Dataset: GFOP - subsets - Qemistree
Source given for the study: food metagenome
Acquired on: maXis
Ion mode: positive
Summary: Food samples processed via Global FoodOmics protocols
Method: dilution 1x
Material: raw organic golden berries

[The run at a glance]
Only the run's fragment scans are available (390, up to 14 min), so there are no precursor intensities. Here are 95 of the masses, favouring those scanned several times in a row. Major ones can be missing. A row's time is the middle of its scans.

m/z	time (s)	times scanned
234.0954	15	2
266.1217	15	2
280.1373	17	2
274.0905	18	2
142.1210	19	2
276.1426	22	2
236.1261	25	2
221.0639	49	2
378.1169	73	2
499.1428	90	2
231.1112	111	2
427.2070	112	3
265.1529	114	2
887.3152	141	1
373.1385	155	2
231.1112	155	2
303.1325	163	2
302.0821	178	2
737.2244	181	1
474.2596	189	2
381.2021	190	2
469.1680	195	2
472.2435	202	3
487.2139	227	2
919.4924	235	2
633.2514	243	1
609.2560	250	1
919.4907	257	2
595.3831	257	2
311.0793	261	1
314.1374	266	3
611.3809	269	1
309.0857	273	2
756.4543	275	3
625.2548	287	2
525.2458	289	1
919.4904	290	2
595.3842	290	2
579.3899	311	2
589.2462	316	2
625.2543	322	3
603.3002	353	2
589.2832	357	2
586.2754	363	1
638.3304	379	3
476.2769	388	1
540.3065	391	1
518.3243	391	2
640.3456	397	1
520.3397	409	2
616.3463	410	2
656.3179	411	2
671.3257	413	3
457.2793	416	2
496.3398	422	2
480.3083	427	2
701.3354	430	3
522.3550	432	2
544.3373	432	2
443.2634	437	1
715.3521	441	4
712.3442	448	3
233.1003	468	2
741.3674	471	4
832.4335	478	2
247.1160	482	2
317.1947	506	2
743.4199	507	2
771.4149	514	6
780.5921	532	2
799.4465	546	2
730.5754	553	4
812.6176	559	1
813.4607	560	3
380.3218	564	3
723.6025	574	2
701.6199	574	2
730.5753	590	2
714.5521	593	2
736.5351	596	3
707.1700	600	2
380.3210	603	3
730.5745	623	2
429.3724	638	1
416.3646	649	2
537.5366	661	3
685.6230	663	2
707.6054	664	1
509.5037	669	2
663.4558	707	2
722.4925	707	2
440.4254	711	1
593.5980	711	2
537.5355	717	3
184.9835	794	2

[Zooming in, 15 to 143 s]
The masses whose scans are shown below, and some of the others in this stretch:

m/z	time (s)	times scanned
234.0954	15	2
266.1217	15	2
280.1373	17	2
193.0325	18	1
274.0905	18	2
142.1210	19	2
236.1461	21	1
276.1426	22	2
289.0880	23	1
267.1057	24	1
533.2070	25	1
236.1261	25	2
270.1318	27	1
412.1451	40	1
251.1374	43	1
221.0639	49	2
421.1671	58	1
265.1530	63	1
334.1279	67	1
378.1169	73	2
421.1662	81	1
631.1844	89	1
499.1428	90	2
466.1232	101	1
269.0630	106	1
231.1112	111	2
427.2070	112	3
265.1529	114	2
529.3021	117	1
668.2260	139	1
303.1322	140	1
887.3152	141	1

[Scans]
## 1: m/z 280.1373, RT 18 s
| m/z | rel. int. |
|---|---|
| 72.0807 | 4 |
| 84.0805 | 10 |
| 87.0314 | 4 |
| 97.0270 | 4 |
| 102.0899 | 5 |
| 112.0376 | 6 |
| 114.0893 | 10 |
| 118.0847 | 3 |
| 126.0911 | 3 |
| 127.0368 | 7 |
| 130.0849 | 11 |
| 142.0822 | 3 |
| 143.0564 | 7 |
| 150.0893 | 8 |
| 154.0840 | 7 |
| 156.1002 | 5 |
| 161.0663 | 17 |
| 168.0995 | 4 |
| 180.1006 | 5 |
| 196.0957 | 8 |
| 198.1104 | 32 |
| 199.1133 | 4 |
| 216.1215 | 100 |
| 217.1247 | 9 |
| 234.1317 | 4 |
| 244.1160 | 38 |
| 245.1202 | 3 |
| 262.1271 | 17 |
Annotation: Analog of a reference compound (CC(C)(C)C(N)C(=O)OCC(=O)C(O)C(O)C(O)CO); mass difference -14.0157, -CH2. Likely C11H21NO7, observed as [M+H]+. The formula is firmer than the structure.
Fragment ions: 262.1271 C11H20NO6+ (loss of H2O) | 244.1160 C11H18NO5+ (loss of 2 H2O) | 234.1317 C10H20NO5+ (loss of CH2O2) | 216.1215 C10H18NO4+ (loss of CH2O2 + H2O) | 198.1104 C10H16NO3+ | 196.0957 C10H14NO3+ | 168.0995 C9H14NO2+ | 156.1002 C8H14NO2+ | 154.0840 C8H12NO2+ | 150.0893 C9H12NO+ | 130.0849 C6H12NO2+ | 118.0847 C5H12NO2+ | 114.0893 C6H12NO+ | 102.0899 C5H12NO+ | 97.0270 C5H5O2+ | 84.0805 C5H10N+ | 72.0807 C4H10N+

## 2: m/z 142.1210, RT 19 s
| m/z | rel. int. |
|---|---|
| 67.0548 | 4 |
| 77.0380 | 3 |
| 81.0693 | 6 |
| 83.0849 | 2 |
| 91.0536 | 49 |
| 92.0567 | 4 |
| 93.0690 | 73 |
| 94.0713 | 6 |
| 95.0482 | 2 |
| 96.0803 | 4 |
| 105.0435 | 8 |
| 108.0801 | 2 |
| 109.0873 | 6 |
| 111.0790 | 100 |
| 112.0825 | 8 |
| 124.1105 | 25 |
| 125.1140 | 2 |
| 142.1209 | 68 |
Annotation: Likely formula C8H15NO ([M+H]+, ion C8H16NO+).
Fragment ions: 142.1209 C8H16NO+ precursor | 124.1105 C8H14N+ (loss of H2O) | 111.0790 C7H11O+ (loss of CH5N) | 93.0690 C7H9+ | 81.0693 C6H9+ (loss of C2H7NO) | 67.0548 C5H7+ (loss of C3H9NO)

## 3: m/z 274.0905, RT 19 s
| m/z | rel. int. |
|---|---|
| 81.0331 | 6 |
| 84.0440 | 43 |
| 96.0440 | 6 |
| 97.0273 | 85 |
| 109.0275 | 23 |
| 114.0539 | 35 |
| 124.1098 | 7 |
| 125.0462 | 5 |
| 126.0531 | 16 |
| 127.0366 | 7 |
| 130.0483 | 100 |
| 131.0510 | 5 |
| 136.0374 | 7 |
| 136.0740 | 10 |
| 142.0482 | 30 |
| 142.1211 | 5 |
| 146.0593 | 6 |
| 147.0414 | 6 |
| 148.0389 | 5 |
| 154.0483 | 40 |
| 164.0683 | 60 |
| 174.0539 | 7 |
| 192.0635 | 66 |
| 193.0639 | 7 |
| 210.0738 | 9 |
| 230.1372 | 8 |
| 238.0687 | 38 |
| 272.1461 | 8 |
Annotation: Likely formula C11H15NO7 ([M+H]+, ion C11H16NO7+).
Fragment ions: 238.0687 C11H12NO5+ (loss of 2 H2O) | 210.0738 C10H12NO4+ (loss of CH2O2 + H2O) | 192.0635 C10H10NO3+ | 174.0539 C10H8NO2+ | 164.0683 C9H10NO2+ | 154.0483 C7H8NO3+ | 148.0389 C8H6NO2+ | 147.0414 C9H7O2+ | 146.0593 C9H8NO+ | 142.1211 C8H16NO+ | 142.0482 C6H8NO3+ | 136.0740 C8H10NO+ | 136.0374 C7H6NO2+ | 130.0483 C5H8NO3+ | 127.0366 C6H7O3+ | 126.0531 C6H8NO2+ | 124.1098 C8H14N+ | 114.0539 C5H8NO2+ | 109.0275 C6H5O2+ | 97.0273 C5H5O2+ | 96.0440 C5H6NO+ | 84.0440 C4H6NO+ | 81.0331 C5H5O+
Structure candidates for C11H17NO8 [M+H-H2O]+, most likely first: O=C(O)C1CCC(=O)N1CC1(O)OCC(O)C(O)C1O (8%) | N-Fructosyl pyroglutamate, O=C(O)C1CCC(=O)N1CC1(O)OC(CO)C(O)C1O (7%) | something else (85%)

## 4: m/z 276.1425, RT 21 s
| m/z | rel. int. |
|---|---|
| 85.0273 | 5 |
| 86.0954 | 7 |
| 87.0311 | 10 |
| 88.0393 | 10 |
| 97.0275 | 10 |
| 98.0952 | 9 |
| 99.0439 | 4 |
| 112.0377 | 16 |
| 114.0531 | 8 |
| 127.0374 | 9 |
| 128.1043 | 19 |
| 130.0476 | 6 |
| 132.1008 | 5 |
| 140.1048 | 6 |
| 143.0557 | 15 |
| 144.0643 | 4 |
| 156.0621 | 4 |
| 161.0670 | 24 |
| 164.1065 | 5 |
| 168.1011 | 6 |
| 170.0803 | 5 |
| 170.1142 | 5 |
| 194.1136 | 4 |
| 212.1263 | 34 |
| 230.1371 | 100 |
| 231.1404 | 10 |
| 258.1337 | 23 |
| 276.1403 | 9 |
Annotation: The ion is C12H22NO6+. Likely class: Carboxylic acids and derivatives.
Fragment ions: 276.1403 C12H22NO6+ precursor | 258.1337 C12H20NO5+ (loss of H2O) | 230.1371 C11H20NO4+ (loss of CH2O2) | 212.1263 C11H18NO3+ (loss of CH2O2 + H2O) | 170.1142 C9H16NO2+ | 170.0803 C8H12NO3+ | 168.1011 C9H14NO2+ | 164.1065 C10H14NO+ | 140.1048 C8H14NO+ | 132.1008 C6H14NO2+ | 130.0476 C5H8NO3+ | 128.1043 C7H14NO+ | 127.0374 C6H7O3+ | 114.0531 C5H8NO2+ | 112.0377 C5H6NO2+ | 98.0952 C6H12N+ | 97.0275 C5H5O2+ | 88.0393 C3H6NO2+ | 86.0954 C5H12N+ | 85.0273 C4H5O2+

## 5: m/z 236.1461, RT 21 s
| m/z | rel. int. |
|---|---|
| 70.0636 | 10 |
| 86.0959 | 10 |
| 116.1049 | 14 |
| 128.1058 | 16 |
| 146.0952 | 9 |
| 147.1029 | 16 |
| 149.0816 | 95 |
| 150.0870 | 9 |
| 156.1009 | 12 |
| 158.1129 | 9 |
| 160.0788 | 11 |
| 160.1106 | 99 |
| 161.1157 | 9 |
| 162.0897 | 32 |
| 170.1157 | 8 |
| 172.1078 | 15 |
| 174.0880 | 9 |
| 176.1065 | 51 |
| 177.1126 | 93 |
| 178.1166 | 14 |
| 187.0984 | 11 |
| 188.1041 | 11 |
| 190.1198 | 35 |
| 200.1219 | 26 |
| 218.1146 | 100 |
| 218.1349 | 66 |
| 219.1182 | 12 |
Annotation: Mass differences fit H2O to 218.1349, 2 H2O to 200.1219. Fragments with one fitting formula: 86.0959 C5H12N+, 70.0636 C4H8N+. No formula scored well. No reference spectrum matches.

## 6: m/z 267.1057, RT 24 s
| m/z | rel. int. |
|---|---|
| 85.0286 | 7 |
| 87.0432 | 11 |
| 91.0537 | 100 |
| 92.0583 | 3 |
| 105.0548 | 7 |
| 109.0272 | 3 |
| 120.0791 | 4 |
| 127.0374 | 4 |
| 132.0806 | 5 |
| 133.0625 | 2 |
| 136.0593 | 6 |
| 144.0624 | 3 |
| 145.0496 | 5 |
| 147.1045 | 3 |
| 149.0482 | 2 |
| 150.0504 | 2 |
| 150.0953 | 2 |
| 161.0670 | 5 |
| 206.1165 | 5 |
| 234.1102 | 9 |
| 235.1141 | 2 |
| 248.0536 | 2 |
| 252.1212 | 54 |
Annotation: Mass differences fit C6H12O6 to 87.0432. Fragments with one fitting formula: 87.0432 C4H7O2+, 85.0286 C4H5O2+. No formula scored well. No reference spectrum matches.

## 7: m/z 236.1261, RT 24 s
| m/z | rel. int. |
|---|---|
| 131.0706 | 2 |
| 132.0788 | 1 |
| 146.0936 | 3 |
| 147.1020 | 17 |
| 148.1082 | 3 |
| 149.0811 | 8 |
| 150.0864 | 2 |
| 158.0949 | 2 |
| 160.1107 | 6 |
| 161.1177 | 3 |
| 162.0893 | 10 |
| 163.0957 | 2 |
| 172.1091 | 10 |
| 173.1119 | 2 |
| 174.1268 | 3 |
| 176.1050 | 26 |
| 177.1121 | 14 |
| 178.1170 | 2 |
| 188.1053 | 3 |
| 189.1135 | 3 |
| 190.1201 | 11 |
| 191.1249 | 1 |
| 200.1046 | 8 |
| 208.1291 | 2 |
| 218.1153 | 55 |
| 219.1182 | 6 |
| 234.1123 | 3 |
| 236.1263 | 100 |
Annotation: Likely formula C13H17NO3 ([M+H]+, ion C13H18NO3+).
Fragment ions: 236.1263 C13H18NO3+ precursor | 218.1153 C13H16NO2+ (loss of H2O) | 200.1046 C13H14NO+ (loss of 2 H2O) | 190.1201 C12H16NO+ (loss of CH2O2) | 188.1053 C12H14NO+ (loss of CH4O2) | 176.1050 C11H14NO+ (loss of C2H4O2) | 174.1268 C12H16N+ (loss of CH2O3) | 172.1091 C12H14N+ (loss of CH2O2 + H2O) | 162.0893 C10H12NO+ (loss of C3H6O2) | 160.1107 C11H14N+ (loss of C2H4O3) | 147.1020 C7H15O3+ (loss of C6H3N) | 146.0936 C10H12N+ (loss of C3H6O3)

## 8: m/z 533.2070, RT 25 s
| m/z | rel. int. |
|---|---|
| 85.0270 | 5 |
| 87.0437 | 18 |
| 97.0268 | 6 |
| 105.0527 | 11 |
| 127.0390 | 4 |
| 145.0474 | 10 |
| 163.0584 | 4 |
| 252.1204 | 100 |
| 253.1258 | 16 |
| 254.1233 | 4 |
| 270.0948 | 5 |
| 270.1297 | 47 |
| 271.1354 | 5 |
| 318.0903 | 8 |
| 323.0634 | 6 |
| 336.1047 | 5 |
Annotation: Fragments with one fitting formula: 105.0527 C4H9O3+, 87.0437 C4H7O2+. Candidate ion formulas, none certain: C21H33N4O12+ 0.12. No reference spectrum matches.

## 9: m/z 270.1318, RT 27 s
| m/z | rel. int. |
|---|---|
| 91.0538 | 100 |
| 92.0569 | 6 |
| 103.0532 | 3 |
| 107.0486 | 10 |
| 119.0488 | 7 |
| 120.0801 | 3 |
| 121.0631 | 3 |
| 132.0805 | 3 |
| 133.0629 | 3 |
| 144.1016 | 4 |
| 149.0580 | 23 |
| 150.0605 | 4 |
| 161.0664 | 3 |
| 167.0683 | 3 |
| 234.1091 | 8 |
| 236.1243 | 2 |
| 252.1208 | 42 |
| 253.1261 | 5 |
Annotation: The ion is C13H20NO5+.
Fragment ions: 252.1208 C13H18NO4+ (loss of H2O) | 234.1091 C13H16NO3+ (loss of 2 H2O) | 149.0580 C9H9O2+ | 144.1016 C7H14NO2+ | 119.0488 C8H7O+ | 107.0486 C7H7O+ | 91.0538 C7H7+

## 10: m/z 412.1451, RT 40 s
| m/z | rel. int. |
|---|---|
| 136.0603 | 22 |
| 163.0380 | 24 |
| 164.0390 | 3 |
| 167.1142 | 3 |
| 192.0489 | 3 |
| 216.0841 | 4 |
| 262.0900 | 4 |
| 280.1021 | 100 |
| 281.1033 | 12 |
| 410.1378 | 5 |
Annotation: Likely formula C16H21N5O8 ([M+H]+, ion C16H22N5O8+). Likely class: Purine nucleosides.
Fragment ions: 280.1021 C11H14N5O4+ | 163.0380 C9H7O3+
Structure candidates for C16H21N5O8 [M+H]+, most likely first: O=C(O)CCCC(Nc1ncnc2c1ncn2C1OC(CO)C(O)C1O)C(=O)O (in silico) (16%) | CC1(C(=O)[O-])Nc2c3ncn(C4OC(CO)C(O)C4O)c3nc[n+]2C(C)(O)C1O (8%) | something else (76%)

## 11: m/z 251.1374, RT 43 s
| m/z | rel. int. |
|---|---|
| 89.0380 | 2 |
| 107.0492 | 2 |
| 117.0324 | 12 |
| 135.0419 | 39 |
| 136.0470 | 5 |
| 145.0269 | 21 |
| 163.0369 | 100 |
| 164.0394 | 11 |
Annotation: Level 3: related to the [M+H]+ ion of Feruloylputrescine, COc1cc(C=CC(=O)NCCCCN)ccc1O, with -CH2 (-14.0157 Da). Formula C13H18N2O3, [M+H]+. Reads as one CH2 fewer (demethylated form or lower homolog). The link is tentative.
Fragment ions: 163.0369 C9H7O3+ (loss of C4H12N2) | 135.0419 C8H7O2+ | 117.0324 C8H5O+ | 89.0380 C7H5+

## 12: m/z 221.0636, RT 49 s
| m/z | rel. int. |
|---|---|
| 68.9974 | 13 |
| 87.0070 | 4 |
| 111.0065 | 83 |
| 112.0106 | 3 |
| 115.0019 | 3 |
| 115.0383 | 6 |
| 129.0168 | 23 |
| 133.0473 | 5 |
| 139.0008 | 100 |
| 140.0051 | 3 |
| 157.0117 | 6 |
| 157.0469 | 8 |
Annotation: Likely formula C8H12O7 ([M+H]+, ion C8H13O7+). Likely class: Carboxylic acids and derivatives.
Fragment ions: 157.0469 C7H9O4+ (loss of CH2O2 + H2O) | 157.0117 C6H5O5+ | 133.0473 C5H9O4+ (loss of C3H4O3) | 129.0168 C5H5O4+ (loss of C3H8O3) | 115.0383 C5H7O3+ | 111.0065 C5H3O3+ | 87.0070 C3H3O3+ | 68.9974 C3HO2+
Structure candidates for C8H12O7 [M+H]+, most likely first: 2-(2-ethoxy-2-oxoethyl)-2-hydroxybutanedioic acid, CCOC(=O)CC(O)(CC(=O)O)C(=O)O (40%) | Citronensauredimethylester, COC(=O)CC(O)(CC(=O)OC)C(=O)O (4%) | 3-ethoxycarbonyl-3-hydroxypentanedioic acid, CCOC(=O)C(O)(CC(=O)O)CC(=O)O (3%) | something else (53%)

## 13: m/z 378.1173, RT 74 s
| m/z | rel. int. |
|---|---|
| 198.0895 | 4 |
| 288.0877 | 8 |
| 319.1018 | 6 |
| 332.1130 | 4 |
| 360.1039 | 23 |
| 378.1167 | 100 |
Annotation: Mass differences fit H2O to 360.1039, CH2O2 to 332.1130. No formula scored well. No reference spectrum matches.

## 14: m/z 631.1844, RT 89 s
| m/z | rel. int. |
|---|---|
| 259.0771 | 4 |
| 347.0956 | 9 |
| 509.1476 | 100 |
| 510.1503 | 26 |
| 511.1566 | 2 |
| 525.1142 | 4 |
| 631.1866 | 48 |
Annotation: Tentative composition C25H36NaO17+.

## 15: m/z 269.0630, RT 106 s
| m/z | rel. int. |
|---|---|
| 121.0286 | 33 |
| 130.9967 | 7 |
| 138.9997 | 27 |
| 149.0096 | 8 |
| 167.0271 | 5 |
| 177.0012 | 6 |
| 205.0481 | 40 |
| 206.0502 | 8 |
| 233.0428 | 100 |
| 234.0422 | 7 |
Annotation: Tentative composition C12H13O7+.
Fragment ions: 233.0428 C12H9O5+ (loss of 2 H2O) | 205.0481 C11H9O4+ (loss of CH2O2 + H2O) | 177.0012 C5H5O7+ (loss of C7H8) | 130.9967 C4H3O5+ | 121.0286 C7H5O2+

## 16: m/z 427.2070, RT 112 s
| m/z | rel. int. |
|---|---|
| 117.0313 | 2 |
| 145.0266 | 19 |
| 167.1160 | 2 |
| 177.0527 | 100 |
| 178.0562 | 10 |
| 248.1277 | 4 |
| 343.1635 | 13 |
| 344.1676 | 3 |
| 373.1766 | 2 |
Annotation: Likely formula C20H30N2O8 ([M+H]+, ion C20H31N2O8+). Likely class: Cinnamic acids and derivatives.
Fragment ions: 343.1635 C19H23N2O4+ | 248.1277 C14H18NO3+ | 177.0527 C10H9O3+ | 145.0266 C9H5O2+
Structure candidates for C20H30N2O8 [M+H]+, most likely first: COc1cc(C=CC(=O)NCCCCNCC(=O)C(O)C(O)C(O)CO)ccc1O (in silico) (21%) | something else (79%)

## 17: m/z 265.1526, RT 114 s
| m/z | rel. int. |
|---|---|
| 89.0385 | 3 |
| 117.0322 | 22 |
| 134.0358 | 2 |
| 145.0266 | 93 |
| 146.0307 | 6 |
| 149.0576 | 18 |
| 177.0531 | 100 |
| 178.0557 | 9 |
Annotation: Neutral formula C14H20N2O3 ([M+H]+); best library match Feruloylputrescine, SMILES COc1cc(C=CC(=O)NCCCCN)ccc1O.
Fragment ions: 177.0531 C10H9O3+ feruloyl acylium | 149.0576 C9H9O2+ (*C=Cc1ccc(O)c(OC)c1) | 145.0266 C9H5O2+ | 117.0322 C8H5O+ | 89.0385 C7H5+

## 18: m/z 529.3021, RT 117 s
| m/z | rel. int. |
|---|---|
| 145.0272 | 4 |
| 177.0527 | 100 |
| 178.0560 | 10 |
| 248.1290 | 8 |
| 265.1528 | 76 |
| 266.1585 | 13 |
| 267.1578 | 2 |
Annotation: Comes out with scan 17, and the two masses fit one molecule, C14H20N2O3, as [M+H]+ there and [2M+H]+ here. So this ion is probably C28H41N4O6+.
Fragment ions: 265.1528 C14H21N2O3+ | 177.0527 C10H9O3+

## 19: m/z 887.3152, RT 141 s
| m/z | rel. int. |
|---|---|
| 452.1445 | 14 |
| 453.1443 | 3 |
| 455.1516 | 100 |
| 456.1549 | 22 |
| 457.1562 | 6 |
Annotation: Tentative composition C38H56NaO22+. This ion alone may not settle the call.

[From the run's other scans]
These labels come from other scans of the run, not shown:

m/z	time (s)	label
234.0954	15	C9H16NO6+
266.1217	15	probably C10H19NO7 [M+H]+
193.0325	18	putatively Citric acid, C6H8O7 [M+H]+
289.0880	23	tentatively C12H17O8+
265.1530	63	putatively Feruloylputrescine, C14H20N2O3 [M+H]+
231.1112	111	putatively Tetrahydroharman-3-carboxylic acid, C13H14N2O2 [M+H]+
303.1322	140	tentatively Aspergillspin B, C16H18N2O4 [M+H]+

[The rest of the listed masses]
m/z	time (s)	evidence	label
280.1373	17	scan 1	probably C11H21NO7 [M+H]+
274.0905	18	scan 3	probably C11H15NO7 [M+H]+
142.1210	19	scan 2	probably C8H15NO [M+H]+
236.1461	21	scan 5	unknown
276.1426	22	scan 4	C12H22NO6+
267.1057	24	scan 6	unknown
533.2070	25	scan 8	unknown
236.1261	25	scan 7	probably C13H17NO3 [M+H]+
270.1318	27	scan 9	C13H20NO5+
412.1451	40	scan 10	probably C16H21N5O8 [M+H]+
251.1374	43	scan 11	probably C13H18N2O3 [M+H]+
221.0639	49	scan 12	probably C8H12O7 [M+H]+
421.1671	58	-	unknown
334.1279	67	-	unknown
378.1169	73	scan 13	unknown
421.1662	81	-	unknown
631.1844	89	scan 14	tentatively C25H36NaO17+
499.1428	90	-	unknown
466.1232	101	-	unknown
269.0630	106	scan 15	tentatively C12H13O7+
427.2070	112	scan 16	probably C20H30N2O8 [M+H]+
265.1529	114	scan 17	putatively Feruloylputrescine, C14H20N2O3 [M+H]+
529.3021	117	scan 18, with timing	probably [2M+H]+ of the molecule that gives 265.1529 (putatively Feruloylputrescine)
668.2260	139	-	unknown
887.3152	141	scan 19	tentatively C38H56NaO22+

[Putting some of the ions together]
- At 114 s, 2 masses probably come from one molecule, putatively Feruloylputrescine (C14H20N2O3): 265.1529 [M+H]+ and 529.3021 [2M+H]+.